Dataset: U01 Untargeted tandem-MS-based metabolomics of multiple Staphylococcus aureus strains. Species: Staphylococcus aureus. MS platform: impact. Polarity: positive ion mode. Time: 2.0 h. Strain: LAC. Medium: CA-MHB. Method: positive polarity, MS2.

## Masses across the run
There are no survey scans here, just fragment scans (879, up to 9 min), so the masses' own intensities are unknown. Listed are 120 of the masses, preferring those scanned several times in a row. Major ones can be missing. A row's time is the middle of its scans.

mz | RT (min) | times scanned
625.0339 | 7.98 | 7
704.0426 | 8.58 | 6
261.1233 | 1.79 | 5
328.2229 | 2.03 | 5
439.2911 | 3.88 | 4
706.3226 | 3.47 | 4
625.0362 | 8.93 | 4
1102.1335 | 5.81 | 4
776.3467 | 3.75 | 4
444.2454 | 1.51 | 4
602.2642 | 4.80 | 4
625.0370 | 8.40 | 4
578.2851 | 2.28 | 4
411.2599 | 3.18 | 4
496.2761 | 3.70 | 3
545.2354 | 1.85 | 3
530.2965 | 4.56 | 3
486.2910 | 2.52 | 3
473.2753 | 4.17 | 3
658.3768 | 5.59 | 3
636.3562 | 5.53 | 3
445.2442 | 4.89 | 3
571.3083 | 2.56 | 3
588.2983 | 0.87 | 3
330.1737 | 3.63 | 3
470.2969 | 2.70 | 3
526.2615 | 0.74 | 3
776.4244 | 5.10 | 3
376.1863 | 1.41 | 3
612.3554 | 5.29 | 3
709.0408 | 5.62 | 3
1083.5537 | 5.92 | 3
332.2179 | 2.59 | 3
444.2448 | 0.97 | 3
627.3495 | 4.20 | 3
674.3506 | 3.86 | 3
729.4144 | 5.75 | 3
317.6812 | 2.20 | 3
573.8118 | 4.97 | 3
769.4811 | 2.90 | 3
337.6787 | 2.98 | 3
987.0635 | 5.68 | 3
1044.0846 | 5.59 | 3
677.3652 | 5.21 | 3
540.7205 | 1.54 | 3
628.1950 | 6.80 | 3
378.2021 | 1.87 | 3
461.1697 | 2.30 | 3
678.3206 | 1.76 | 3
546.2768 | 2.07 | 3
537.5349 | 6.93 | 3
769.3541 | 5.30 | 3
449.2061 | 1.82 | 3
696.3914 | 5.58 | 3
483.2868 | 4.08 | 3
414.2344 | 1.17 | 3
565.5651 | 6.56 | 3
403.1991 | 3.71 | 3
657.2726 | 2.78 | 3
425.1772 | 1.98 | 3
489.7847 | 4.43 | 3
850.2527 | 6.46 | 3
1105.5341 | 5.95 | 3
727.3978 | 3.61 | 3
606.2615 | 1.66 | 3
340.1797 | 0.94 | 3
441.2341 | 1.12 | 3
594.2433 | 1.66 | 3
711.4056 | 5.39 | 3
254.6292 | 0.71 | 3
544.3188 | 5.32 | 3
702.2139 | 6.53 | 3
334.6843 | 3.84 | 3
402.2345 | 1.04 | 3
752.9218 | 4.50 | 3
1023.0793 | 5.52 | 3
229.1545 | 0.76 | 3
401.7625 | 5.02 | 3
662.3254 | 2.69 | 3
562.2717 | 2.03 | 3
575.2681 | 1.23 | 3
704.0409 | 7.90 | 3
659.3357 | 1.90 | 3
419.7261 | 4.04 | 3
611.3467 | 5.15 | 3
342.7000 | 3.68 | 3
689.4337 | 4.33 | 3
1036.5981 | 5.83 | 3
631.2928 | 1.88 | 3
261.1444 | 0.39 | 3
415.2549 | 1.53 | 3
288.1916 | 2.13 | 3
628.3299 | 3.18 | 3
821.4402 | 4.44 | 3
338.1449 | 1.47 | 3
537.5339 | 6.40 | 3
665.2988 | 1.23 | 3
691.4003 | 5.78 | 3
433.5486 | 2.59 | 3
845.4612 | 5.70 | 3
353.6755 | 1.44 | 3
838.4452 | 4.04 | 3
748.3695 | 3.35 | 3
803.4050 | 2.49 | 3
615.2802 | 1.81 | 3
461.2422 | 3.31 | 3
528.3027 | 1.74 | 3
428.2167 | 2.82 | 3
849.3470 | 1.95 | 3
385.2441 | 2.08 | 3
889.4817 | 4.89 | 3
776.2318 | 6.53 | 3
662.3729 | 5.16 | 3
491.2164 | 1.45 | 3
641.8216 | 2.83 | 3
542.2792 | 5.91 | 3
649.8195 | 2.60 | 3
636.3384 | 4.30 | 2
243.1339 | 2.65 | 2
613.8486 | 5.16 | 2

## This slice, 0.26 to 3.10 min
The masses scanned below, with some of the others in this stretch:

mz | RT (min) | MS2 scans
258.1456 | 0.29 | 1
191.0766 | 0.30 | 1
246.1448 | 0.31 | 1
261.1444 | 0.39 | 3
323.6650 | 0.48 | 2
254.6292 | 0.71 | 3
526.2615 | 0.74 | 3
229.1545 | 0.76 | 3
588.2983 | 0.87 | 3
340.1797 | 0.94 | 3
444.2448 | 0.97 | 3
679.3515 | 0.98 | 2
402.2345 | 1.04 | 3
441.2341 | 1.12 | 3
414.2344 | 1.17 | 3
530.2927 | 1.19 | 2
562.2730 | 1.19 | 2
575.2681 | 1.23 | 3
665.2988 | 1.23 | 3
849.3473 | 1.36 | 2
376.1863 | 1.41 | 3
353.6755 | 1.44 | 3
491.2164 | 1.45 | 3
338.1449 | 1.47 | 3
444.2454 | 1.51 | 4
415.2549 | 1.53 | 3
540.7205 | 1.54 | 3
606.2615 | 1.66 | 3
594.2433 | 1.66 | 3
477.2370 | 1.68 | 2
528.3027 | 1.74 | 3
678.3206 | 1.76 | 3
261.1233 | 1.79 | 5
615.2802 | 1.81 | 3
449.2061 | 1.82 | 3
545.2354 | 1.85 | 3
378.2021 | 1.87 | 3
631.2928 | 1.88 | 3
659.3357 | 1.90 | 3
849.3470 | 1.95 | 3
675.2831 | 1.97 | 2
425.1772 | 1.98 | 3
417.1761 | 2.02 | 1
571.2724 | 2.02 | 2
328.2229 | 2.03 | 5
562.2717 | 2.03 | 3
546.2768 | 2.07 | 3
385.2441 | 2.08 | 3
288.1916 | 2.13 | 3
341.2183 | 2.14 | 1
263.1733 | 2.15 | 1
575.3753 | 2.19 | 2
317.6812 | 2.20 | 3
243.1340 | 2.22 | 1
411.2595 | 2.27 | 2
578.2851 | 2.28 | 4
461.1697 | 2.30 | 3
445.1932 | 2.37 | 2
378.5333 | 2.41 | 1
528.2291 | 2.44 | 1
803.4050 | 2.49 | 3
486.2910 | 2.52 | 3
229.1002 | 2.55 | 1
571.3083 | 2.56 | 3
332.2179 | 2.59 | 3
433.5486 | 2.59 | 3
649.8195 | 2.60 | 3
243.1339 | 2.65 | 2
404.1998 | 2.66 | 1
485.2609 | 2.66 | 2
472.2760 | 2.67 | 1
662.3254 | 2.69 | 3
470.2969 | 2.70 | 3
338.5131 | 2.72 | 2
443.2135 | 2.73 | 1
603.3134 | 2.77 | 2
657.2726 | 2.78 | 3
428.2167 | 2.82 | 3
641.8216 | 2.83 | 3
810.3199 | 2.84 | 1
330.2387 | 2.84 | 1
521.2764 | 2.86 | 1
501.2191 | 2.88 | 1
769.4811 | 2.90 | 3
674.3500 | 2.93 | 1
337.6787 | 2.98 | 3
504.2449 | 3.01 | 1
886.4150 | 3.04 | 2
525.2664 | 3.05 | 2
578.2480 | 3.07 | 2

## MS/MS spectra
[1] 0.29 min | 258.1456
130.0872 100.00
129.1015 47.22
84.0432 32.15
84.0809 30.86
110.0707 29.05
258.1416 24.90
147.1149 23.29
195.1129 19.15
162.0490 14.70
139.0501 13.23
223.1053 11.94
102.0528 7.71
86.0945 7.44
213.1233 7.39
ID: Likely formula C11H19N3O4 ([M+H]+, ion C11H20N3O4+). Class: Carboxylic acids and derivatives. A better scan would help confirm this.
Peak assignments:
  258.1416 C11H20N3O4+ (precursor)
  223.1053 C11H15N2O3+ loss of H2O + NH3
  213.1233 C10H17N2O3+ loss of CH3NO
  195.1129 C10H15N2O2+ loss of CH5NO2
  162.0490 C4H8N3O4+ loss of C7H12
  139.0501 C6H7N2O2+ loss of C5H13NO2
  129.1015 C6H13N2O+ loss of C5H7NO3
  110.0707 C5H8N3+ loss of C6H12O4
  86.0945 C5H12N+ loss of C6H8N2O4
  84.0809 C5H10N+ loss of C6H10N2O4
  84.0432 C4H6NO+ loss of C7H14N2O3
Possible structures for C11H21N3O5 [M+H-H2O]+ (probability):
  NC(CCCCNC(=O)CCC(N)C(=O)O)C(=O)O (0.18)
  something else (0.82)

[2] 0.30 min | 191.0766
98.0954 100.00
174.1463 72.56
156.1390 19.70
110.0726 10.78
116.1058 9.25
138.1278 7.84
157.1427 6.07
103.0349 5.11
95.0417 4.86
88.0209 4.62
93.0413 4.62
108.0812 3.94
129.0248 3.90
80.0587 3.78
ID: By mass alone: 98.0954 C6H12N+.

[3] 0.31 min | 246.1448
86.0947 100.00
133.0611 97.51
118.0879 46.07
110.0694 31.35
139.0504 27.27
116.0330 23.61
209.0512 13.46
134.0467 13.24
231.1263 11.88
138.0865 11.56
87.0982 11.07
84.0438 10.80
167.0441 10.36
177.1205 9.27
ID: Ion formula probably C10H20N3O4+. Class: Carboxylic acids and derivatives.
Peak assignments:
  138.0865 C3H12N3O3+ loss of C7H8O
  133.0611 C4H9N2O3+ loss of C6H11NO
  116.0330 C4H6NO3+ loss of C6H14N2O
  110.0694 C5H8N3+ loss of C5H12O4
  86.0947 C5H12N+ loss of C5H8N2O4
  84.0438 C4H6NO+ loss of C6H14N2O3
Possible structures for C10H19N3O4 [M+H]+ (probability):
  Ile-Asn, CCC(C)C(N)C(=O)NC(CC(N)=O)C(=O)O (0.14)
  something else (0.86)

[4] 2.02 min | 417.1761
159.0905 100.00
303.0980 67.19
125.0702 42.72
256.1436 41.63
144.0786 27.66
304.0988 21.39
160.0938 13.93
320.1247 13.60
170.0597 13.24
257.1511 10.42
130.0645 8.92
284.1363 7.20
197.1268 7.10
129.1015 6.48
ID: Likely O=C(O)CC(NC(=O)C(Cc1c[nH]c2ccccc12)NC(=O)C1CCCN1)C(=O)O or a close isomer (C20H24N4O6, [M+H]+).
Peak assignments:
  284.1363 C16H18N3O2+ loss of C4H7NO4
  257.1511 C17H21O2+ loss of C3H4N4O4
  256.1436 C15H18N3O+ loss of C5H7NO5
  197.1268 C10H17N2O2+
  170.0597 C11H8NO+
  159.0905 C10H11N2+
  144.0786 C10H10N+
  130.0645 C9H8N+
  129.1015 C6H13N2O+
  125.0702 C6H9N2O+

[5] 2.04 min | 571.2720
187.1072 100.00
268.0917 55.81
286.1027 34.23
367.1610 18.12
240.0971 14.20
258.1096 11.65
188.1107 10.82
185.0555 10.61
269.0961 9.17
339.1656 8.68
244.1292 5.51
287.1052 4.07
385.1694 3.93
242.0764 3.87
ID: Likely formula C24H38N6O10 ([M+H]+, ion C24H39N6O10+).
Peak assignments:
  286.1027 C11H16N3O6+
  268.0917 C11H14N3O5+
  240.0971 C10H14N3O4+
  187.1072 C8H15N2O3+

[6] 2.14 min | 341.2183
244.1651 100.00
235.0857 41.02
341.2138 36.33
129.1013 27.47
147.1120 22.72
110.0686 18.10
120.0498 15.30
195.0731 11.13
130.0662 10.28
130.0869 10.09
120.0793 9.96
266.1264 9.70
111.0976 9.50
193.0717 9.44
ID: Likely formula C16H28N4O4 ([M+H]+, ion C16H29N4O4+). A better scan would help confirm this.
Peak assignments:
  341.2138 C16H29N4O4+ (precursor)
  244.1651 C11H22N3O3+ loss of C5H7NO
  147.1120 C6H15N2O2+ loss of C10H14N2O2
  130.0869 C6H12NO2+
  129.1013 C6H13N2O+
  120.0793 C8H10N+
Possible structures for C16H28N4O4 [M+H]+ (probability):
  prolylprolyllysine, NCCCCC(NC(=O)C1CCCN1C(=O)C1CCCN1)C(=O)O (0.14)
  something else (0.86)

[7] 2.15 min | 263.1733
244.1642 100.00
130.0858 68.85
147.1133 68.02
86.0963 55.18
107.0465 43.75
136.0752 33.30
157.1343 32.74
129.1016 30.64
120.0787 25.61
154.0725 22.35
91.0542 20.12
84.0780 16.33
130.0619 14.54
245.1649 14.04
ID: By mass alone: 91.0542 C7H7+, 86.0963 C5H12N+. Commonly read as 91.0542 (benzyl or tropylium), 86.0963 (leucine or isoleucine immonium), though other structures fit.

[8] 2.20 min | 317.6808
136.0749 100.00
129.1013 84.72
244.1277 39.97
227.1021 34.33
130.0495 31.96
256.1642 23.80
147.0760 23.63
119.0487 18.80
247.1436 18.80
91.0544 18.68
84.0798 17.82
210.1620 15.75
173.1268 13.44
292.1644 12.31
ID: By mass alone: 91.0544 C7H7+, 84.0798 C5H10N+. Commonly read as 91.0544 (benzyl or tropylium), 84.0798 (lysine or pipecolate immonium), though other structures fit.

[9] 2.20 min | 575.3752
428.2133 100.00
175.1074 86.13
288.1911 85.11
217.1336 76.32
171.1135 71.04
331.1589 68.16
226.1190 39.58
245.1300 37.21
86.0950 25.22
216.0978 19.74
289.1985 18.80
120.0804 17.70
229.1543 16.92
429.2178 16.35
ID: Ion formula probably C26H51N6O8+.
Peak assignments:
  331.1589 C13H23N4O6+
  288.1911 C13H26N3O4+
  245.1300 C19H17+
  229.1543 C11H21N2O3+
  217.1336 C13H17N2O+
  175.1074 C7H15N2O3+
  120.0804 C8H10N+
  86.0950 C5H12N+

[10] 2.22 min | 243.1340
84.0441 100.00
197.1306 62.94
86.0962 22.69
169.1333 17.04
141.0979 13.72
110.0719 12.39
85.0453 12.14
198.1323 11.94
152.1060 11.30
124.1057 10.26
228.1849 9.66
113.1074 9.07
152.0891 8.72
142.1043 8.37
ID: Likely formula C11H18N2O4 ([M+H]+, ion C11H19N2O4+). Class: Carboxylic acids and derivatives.
Peak assignments:
  169.1333 C9H17N2O+ loss of C2H2O3
  152.1060 C9H14NO+ loss of C2H5NO3
  113.1074 C6H13N2+ loss of C5H6O4
  86.0962 C5H12N+ loss of C6H7NO4
  84.0441 C4H6NO+ loss of C7H13NO3
Possible structures for C11H18N2O4 [M+H]+ (probability):
  Pyroglutamylleucine, CC(C)CC(NC(=O)C1CCC(=O)N1)C(=O)O (0.20)
  PyroglutamylIsoleucine, CCC(C)C(NC(=O)C1CCC(=O)N1)C(=O)O (0.05)
  something else (0.75)

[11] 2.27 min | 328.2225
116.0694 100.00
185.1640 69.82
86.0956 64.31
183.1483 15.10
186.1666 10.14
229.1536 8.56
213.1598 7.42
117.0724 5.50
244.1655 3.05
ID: Likely formula C16H29N3O4 ([M+H]+, ion C16H30N3O4+). Class: Carboxylic acids and derivatives.
Peak assignments:
  229.1536 C11H21N2O3+ loss of C5H9NO
  213.1598 C11H21N2O2+ loss of C5H9NO2
  185.1640 C10H21N2O+ loss of C6H9NO3
  183.1483 C10H19N2O+ loss of C6H11NO3
  116.0694 C5H10NO2+
  86.0956 C5H12N+
Possible structures for C16H29N3O4 [M+H]+ (probability):
  Val-Leu-Pro, CC(C)CC(NC(=O)C(N)C(C)C)C(=O)N1CCCC1C(=O)O (0.29)
  Val-Ile-Pro, CCC(C)C(NC(=O)C(N)C(C)C)C(=O)N1CCCC1C(=O)O (0.14)
  Ile-Val-Pro, CCC(C)C(N)C(=O)NC(C(=O)N1CCCC1C(=O)O)C(C)C (0.06)
  Leu-Val-Pro, CC(C)CC(N)C(=O)NC(C(=O)N1CCCC1C(=O)O)C(C)C (0.05)
  something else (0.46)

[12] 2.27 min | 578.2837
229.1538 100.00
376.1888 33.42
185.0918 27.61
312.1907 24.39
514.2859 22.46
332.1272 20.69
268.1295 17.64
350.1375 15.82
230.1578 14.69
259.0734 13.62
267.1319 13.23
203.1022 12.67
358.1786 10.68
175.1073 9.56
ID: Likely formula C24H43N5O9S ([M+H]+, ion C24H44N5O9S+).
Peak assignments:
  350.1375 C13H24N3O6S+
  332.1272 C13H22N3O5S+
  267.1319 C13H19N2O4+
  229.1538 C11H21N2O3+
  203.1022 C8H15N2O4+
  185.0918 C8H13N2O3+
  175.1073 C7H15N2O3+

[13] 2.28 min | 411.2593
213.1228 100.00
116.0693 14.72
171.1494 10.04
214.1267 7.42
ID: Likely CC(C)C(N)C(=O)NC(C(=O)N1CCCC1C(=O)N1CCCC1C(=O)O)C(C)C or a close isomer (C20H34N4O5, [M+H]+). Class: Polypeptides.
Peak assignments:
  213.1228 C10H17N2O3+ loss of C10H18N2O2
  171.1494 C9H19N2O+
  116.0693 C5H10NO2+

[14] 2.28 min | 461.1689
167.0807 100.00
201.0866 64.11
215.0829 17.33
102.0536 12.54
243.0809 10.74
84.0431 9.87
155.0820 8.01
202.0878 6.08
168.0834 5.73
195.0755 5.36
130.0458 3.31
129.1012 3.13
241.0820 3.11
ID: Ion formula probably C18H29N4O8S+.
Peak assignments:
  201.0866 C8H13N2O4+
  195.0755 C9H11N2O3+
  167.0807 C8H11N2O2+
  155.0820 C7H11N2O2+
  102.0536 C4H8NO2+
  84.0431 C4H6NO+

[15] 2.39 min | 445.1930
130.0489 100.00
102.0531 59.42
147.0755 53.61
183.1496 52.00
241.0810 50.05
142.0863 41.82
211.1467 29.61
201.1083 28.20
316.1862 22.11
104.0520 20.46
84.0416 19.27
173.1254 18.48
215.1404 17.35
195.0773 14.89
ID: By mass alone: 142.0863 C7H12NO2+, 130.0489 C5H8NO3+, 102.0531 C4H8NO2+.

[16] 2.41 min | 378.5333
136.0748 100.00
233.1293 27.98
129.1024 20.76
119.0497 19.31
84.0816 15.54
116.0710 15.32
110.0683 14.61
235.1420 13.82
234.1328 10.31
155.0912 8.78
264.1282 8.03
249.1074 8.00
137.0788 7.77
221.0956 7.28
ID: By mass alone: 129.1024 C6H13N2O+, 116.0710 C5H10NO2+, 84.0816 C5H10N+. Commonly read as 84.0816 (lysine or pipecolate immonium), though other structures fit.

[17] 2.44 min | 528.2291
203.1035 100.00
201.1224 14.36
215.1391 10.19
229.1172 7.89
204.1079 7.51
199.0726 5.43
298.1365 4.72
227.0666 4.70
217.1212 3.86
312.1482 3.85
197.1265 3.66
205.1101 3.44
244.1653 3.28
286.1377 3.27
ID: Ion formula probably C22H34N5O10+.
Peak assignments:
  229.1172 C10H17N2O4+
  227.0666 C9H11N2O5+
  215.1391 C10H19N2O3+
  201.1224 C9H17N2O3+

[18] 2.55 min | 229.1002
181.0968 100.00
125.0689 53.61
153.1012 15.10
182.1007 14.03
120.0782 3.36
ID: [M+H]+ of C10H16N2O2S; a weak lead is cyclo(methionylpropyl), CSCCC1NC(=O)C2CCCN2C1=O or something close to it.
Peak assignments:
  181.0968 C9H13N2O2+ loss of CH4S
  153.1012 C8H13N2O+ loss of C2H4OS
  125.0689 C6H9N2O+ loss of C4H8OS

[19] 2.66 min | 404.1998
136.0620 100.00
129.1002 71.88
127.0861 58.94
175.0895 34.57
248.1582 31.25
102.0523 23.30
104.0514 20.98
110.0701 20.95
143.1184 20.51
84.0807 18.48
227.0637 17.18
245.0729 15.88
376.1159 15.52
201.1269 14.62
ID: By mass alone: 143.1184 C7H15N2O+, 84.0807 C5H10N+. Commonly read as 84.0807 (lysine or pipecolate immonium), though other structures fit. Candidate ion formulas, none certain: C21H30N3O3S+, score 0.17.

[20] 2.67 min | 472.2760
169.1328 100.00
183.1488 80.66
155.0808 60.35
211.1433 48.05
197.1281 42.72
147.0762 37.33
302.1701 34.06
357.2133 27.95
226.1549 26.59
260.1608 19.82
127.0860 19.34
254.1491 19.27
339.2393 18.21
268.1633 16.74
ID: Likely formula C21H37N5O7 ([M+H]+, ion C21H38N5O7+). Class: Polypeptides.
Peak assignments:
  357.2133 C16H29N4O5+ loss of C5H9NO2
  302.1701 C13H24N3O5+ loss of C8H14N2O2
  268.1633 C13H22N3O3+
  254.1491 C12H20N3O3+
  211.1433 C11H19N2O2+
  197.1281 C10H17N2O2+
  183.1488 C10H19N2O+
  169.1328 C9H17N2O+
  155.0808 C7H11N2O2+
  147.0762 C5H11N2O3+
  127.0860 C6H11N2O+

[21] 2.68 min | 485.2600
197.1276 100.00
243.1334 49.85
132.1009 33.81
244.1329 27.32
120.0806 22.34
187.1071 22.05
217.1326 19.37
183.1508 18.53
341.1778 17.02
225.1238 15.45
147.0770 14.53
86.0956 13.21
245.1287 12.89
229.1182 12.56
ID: The ion is C22H37N4O8+. A better scan would help confirm this.
Peak assignments:
  245.1287 C14H17N2O2+
  244.1329 C15H18NO2+
  243.1334 C11H19N2O4+
  229.1182 C10H17N2O4+
  225.1238 C11H17N2O3+
  217.1326 C13H17N2O+
  197.1276 C10H17N2O2+
  187.1071 C8H15N2O3+
  132.1009 C6H14NO2+
  120.0806 C8H10N+
  86.0956 C5H12N+

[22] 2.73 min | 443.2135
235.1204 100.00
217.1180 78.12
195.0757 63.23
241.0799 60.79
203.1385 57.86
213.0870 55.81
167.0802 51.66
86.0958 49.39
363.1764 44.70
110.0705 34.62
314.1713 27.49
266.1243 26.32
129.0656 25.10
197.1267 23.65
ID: Ion formula probably C19H31N4O8+.
Peak assignments:
  241.0799 C10H13N2O5+
  235.1204 C16H15N2+
  217.1180 C9H17N2O4+
  213.0870 C9H13N2O4+
  203.1385 C9H19N2O3+
  197.1267 C10H17N2O2+
  195.0757 C9H11N2O3+
  167.0802 C8H11N2O2+
  129.0656 C5H9N2O2+
  110.0705 C5H8N3+
  86.0958 C5H12N+

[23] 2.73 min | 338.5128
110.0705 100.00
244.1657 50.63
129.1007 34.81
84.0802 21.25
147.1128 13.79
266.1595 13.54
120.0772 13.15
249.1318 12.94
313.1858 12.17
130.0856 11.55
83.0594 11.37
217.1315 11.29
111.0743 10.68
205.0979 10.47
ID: By mass alone: 84.0802 C5H10N+. Commonly read as 84.0802 (lysine or pipecolate immonium), though other structures fit.

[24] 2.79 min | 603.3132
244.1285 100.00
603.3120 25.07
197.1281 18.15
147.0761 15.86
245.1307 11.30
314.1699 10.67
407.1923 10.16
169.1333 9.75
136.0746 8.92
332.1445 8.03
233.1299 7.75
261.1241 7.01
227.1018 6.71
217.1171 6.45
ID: Likely CC(C)C(N)C(=O)N1CCCC1C(=O)NC(Cc1ccc(O)cc1)C(=O)N1CCCC1C(=O)NC(CCC(N)=O)C(=O)O or a close isomer (C29H42N6O8, [M+H]+). Class: Polypeptides.
Peak assignments:
  603.3120 C29H43N6O8+ (precursor)
  314.1699 C14H24N3O5+
  244.1285 C10H18N3O4+
  233.1299 C18H17+
  197.1281 C10H17N2O2+
  169.1333 C9H17N2O+
  147.0761 C5H11N2O3+
  136.0746 C8H10NO+

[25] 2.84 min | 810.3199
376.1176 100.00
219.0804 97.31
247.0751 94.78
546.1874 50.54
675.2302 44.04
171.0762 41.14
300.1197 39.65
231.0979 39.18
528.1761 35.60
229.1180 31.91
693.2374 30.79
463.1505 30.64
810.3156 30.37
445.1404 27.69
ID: Ion formula probably C31H52N7O16S+.
Peak assignments:
  810.3156 C31H52N7O16S+ (precursor)
  171.0762 C7H11N2O3+
Possible structures for C31H51N7O16S [M+H]+ (probability):
  CSCCC(NC(=O)C(N)CC(=O)O)C(=O)NC(CCC(=O)O)C(=O)NC(CO)C(=O)NC(C(=O)NC(CCC(=O)O)C(=O)NC(C(=O)O)C(C)C)C(C)O (in silico) (0.12)
  something else (0.88)

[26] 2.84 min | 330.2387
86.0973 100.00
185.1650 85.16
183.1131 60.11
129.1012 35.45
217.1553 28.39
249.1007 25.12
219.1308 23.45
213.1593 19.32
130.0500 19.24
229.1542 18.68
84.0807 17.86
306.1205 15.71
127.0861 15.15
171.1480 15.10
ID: Ion formula probably C16H32N3O4+.
Peak assignments:
  229.1542 C11H21N2O3+ loss of C5H11NO
  219.1308 C9H19N2O4+ loss of C7H13N
  213.1593 C11H21N2O2+ loss of C5H11NO2
  185.1650 C10H21N2O+ loss of C6H11NO3
  183.1131 C9H15N2O2+ loss of C7H17NO2
  171.1480 C9H19N2O+ loss of C7H13NO3
  130.0500 C5H8NO3+
  129.1012 C6H13N2O+
  127.0861 C6H11N2O+
  86.0973 C5H12N+
  84.0807 C5H10N+
Possible structures for C16H31N3O4 [M+H]+ (probability):
  Ile-Val-Val, CCC(C)C(N)C(=O)NC(C(=O)NC(C(=O)O)C(C)C)C(C)C (0.19)
  Leu-Val-Val, CC(C)CC(N)C(=O)NC(C(=O)NC(C(=O)O)C(C)C)C(C)C (0.11)
  Val-Ile-Val, CCC(C)C(NC(=O)C(N)C(C)C)C(=O)NC(C(=O)O)C(C)C (0.04)
  something else (0.66)

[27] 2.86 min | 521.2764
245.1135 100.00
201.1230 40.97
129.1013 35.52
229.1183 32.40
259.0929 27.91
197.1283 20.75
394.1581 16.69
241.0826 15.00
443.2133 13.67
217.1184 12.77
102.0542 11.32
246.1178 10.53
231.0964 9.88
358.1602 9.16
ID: By mass alone: 102.0542 C4H8NO2+.

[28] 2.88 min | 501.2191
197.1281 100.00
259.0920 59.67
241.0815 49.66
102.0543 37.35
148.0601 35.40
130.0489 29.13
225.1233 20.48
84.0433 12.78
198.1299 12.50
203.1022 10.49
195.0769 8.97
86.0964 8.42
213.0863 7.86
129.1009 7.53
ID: Likely formula C21H32N4O10 ([M+H]+, ion C21H33N4O10+). Class: Polypeptides.
Peak assignments:
  259.0920 C10H15N2O6+
  241.0815 C10H13N2O5+
  225.1233 C11H17N2O3+
  213.0863 C9H13N2O4+
  203.1022 C8H15N2O4+
  197.1281 C10H17N2O2+
  195.0769 C9H11N2O3+
  148.0601 C5H10NO4+
  130.0489 C5H8NO3+
  129.1009 C6H13N2O+
  102.0543 C4H8NO2+
  86.0964 C5H12N+
  84.0433 C4H6NO+
Possible structures for C21H32N4O10 [M+H]+ (probability):
  CC(C)CC(NC(=O)C1CCC(=O)N1)C(=O)NC(CCC(=O)O)C(=O)NC(CCC(=O)O)C(=O)O (in silico) (0.08)
  CCC(C)C(NC(=O)C1CCC(=O)N1)C(=O)NC(CCC(=O)O)C(=O)NC(CCC(=O)O)C(=O)O (in silico) (0.07)
  something else (0.85)

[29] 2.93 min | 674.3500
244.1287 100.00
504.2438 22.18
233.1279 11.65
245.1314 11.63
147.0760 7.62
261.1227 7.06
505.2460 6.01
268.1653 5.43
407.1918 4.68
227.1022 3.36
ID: [M+H]+ of C32H47N7O9; a weak lead is CC(N)C(=O)NC(C(=O)N1CCCC1C(=O)NC(Cc1ccc(O)cc1)C(=O)N1CCCC1C(=O)NC(CCC(N)=O)C(=O)O)C(C)C or something close to it.
Peak assignments:
  261.1227 C14H17N2O3+
  233.1279 C13H17N2O2+
  147.0760 C5H11N2O3+

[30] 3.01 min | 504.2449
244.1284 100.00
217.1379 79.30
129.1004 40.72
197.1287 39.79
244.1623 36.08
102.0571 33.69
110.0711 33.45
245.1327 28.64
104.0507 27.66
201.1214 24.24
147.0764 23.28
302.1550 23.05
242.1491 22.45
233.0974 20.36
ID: No confident match or formula.

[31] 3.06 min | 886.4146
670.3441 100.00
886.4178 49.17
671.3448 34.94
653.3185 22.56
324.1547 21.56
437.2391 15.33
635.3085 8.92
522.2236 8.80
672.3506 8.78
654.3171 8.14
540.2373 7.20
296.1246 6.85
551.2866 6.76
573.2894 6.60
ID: Likely formula C37H59N9O16 ([M+H]+, ion C37H60N9O16+). A better scan would help confirm this.

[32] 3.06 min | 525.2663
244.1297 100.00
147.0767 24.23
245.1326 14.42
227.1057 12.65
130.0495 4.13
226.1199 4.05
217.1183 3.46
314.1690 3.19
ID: Likely formula C23H36N6O8 ([M+H]+, ion C23H37N6O8+). Class: Polypeptides.
Peak assignments:
  227.1057 C15H15O2+
  147.0767 C5H11N2O3+
  130.0495 C5H8NO3+
Possible structures for C23H36N6O8 [M+H]+ (probability):
  CC(C)CC(NC(=O)CNC(=O)C1CCC(=O)N1)C(=O)N1CCCC1C(=O)NC(CCC(N)=O)C(=O)O (in silico) (0.06)
  CCC(C)C(NC(=O)CNC(=O)C1CCC(=O)N1)C(=O)N1CCCC1C(=O)NC(CCC(N)=O)C(=O)O (in silico) (0.04)
  something else (0.90)

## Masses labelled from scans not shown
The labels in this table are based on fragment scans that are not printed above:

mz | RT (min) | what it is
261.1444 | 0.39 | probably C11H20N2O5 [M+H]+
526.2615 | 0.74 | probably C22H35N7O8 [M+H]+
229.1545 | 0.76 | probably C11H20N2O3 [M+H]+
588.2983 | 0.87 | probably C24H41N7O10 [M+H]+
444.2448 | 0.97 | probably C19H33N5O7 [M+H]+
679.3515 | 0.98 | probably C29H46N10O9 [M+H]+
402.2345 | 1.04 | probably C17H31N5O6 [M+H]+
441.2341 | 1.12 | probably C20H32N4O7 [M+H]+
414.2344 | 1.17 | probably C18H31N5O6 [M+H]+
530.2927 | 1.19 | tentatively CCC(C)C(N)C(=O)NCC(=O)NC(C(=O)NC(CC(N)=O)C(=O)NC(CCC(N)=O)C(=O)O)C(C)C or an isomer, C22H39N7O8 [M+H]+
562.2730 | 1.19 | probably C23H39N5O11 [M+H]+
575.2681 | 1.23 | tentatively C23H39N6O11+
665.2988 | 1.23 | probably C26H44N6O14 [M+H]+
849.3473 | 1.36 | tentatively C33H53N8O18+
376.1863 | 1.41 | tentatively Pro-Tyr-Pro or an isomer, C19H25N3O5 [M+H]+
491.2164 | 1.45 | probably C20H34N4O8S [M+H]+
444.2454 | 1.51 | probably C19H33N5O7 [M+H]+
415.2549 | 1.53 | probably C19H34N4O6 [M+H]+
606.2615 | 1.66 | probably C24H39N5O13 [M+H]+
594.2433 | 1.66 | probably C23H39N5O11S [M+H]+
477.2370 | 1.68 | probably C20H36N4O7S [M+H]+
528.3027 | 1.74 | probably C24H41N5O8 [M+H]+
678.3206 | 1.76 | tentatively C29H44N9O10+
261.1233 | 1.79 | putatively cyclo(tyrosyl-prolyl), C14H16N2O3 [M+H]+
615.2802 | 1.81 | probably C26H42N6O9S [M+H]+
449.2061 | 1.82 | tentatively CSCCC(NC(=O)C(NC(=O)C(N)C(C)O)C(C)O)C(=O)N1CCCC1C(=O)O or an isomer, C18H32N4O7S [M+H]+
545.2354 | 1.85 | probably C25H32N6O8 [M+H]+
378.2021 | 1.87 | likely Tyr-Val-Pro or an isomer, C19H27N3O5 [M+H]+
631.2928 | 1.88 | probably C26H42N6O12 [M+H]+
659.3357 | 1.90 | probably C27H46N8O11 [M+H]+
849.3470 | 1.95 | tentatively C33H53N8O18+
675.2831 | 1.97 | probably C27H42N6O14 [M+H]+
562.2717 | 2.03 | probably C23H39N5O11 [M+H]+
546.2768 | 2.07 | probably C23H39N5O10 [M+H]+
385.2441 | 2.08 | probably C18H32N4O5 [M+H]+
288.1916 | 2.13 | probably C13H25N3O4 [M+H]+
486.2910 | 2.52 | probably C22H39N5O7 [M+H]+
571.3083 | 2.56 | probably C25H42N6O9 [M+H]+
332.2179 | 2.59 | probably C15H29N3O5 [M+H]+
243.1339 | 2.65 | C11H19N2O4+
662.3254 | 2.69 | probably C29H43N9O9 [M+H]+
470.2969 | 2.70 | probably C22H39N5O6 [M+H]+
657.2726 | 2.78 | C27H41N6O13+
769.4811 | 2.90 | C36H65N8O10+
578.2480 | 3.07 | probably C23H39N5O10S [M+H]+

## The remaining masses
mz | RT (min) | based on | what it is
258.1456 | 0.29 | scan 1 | probably C11H19N3O4 [M+H]+
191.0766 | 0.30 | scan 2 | unassigned
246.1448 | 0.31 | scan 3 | tentatively C10H20N3O4+
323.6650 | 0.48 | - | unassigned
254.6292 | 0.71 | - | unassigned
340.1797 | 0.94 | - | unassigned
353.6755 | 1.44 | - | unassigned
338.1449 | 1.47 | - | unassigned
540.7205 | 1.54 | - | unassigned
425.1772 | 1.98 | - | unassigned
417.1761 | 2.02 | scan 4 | likely O=C(O)CC(NC(=O)C(Cc1c[nH]c2ccccc12)NC(=O)C1CCCN1)C(=O)O or an isomer, C20H24N4O6 [M+H]+
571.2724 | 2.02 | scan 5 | probably C24H38N6O10 [M+H]+
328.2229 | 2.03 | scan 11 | probably C16H29N3O4 [M+H]+
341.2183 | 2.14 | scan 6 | probably C16H28N4O4 [M+H]+
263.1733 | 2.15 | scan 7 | unassigned
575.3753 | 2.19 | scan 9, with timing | probably [2M+H]+ of the molecule that gives 288.1916 (C13H25N3O4)
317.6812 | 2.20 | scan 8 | unassigned
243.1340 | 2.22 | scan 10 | probably C11H18N2O4 [M+H]+
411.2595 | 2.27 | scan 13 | likely CC(C)C(N)C(=O)NC(C(=O)N1CCCC1C(=O)N1CCCC1C(=O)O)C(C)C or an isomer, C20H34N4O5 [M+H]+
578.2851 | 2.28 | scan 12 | probably C24H43N5O9S [M+H]+
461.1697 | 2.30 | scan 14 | tentatively C18H29N4O8S+
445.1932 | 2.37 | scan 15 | unassigned
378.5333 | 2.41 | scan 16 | unassigned
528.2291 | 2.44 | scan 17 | tentatively C22H34N5O10+
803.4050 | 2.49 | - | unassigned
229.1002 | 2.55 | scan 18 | tentatively cyclo(methionylpropyl) or an isomer, C10H16N2O2S [M+H]+
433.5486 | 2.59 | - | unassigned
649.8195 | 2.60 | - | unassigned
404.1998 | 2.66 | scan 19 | unassigned
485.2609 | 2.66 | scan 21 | probably C22H37N4O8+
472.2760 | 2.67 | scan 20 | probably C21H37N5O7 [M+H]+
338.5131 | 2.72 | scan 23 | unassigned
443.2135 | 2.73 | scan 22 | tentatively C19H31N4O8+
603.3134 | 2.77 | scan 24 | likely CC(C)C(N)C(=O)N1CCCC1C(=O)NC(Cc1ccc(O)cc1)C(=O)N1CCCC1C(=O)NC(CCC(N)=O)C(=O)O or an isomer, C29H42N6O8 [M+H]+
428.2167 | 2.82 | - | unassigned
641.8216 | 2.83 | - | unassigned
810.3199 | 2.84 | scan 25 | tentatively C31H52N7O16S+
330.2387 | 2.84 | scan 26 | tentatively C16H32N3O4+
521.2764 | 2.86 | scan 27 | unassigned
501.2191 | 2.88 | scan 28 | probably C21H32N4O10 [M+H]+
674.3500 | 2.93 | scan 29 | tentatively CC(N)C(=O)NC(C(=O)N1CCCC1C(=O)NC(Cc1ccc(O)cc1)C(=O)N1CCCC1C(=O)NC(CCC(N)=O)C(=O)O)C(C)C or an isomer, C32H47N7O9 [M+H]+
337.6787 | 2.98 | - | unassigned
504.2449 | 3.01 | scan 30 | unassigned
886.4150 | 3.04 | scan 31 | probably C37H59N9O16 [M+H]+
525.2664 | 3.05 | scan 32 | probably C23H36N6O8 [M+H]+

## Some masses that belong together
- At 2.13 min, 2 masses probably come from one molecule, C13H25N3O4: 288.1916 [M+H]+ and 575.3753 [2M+H]+.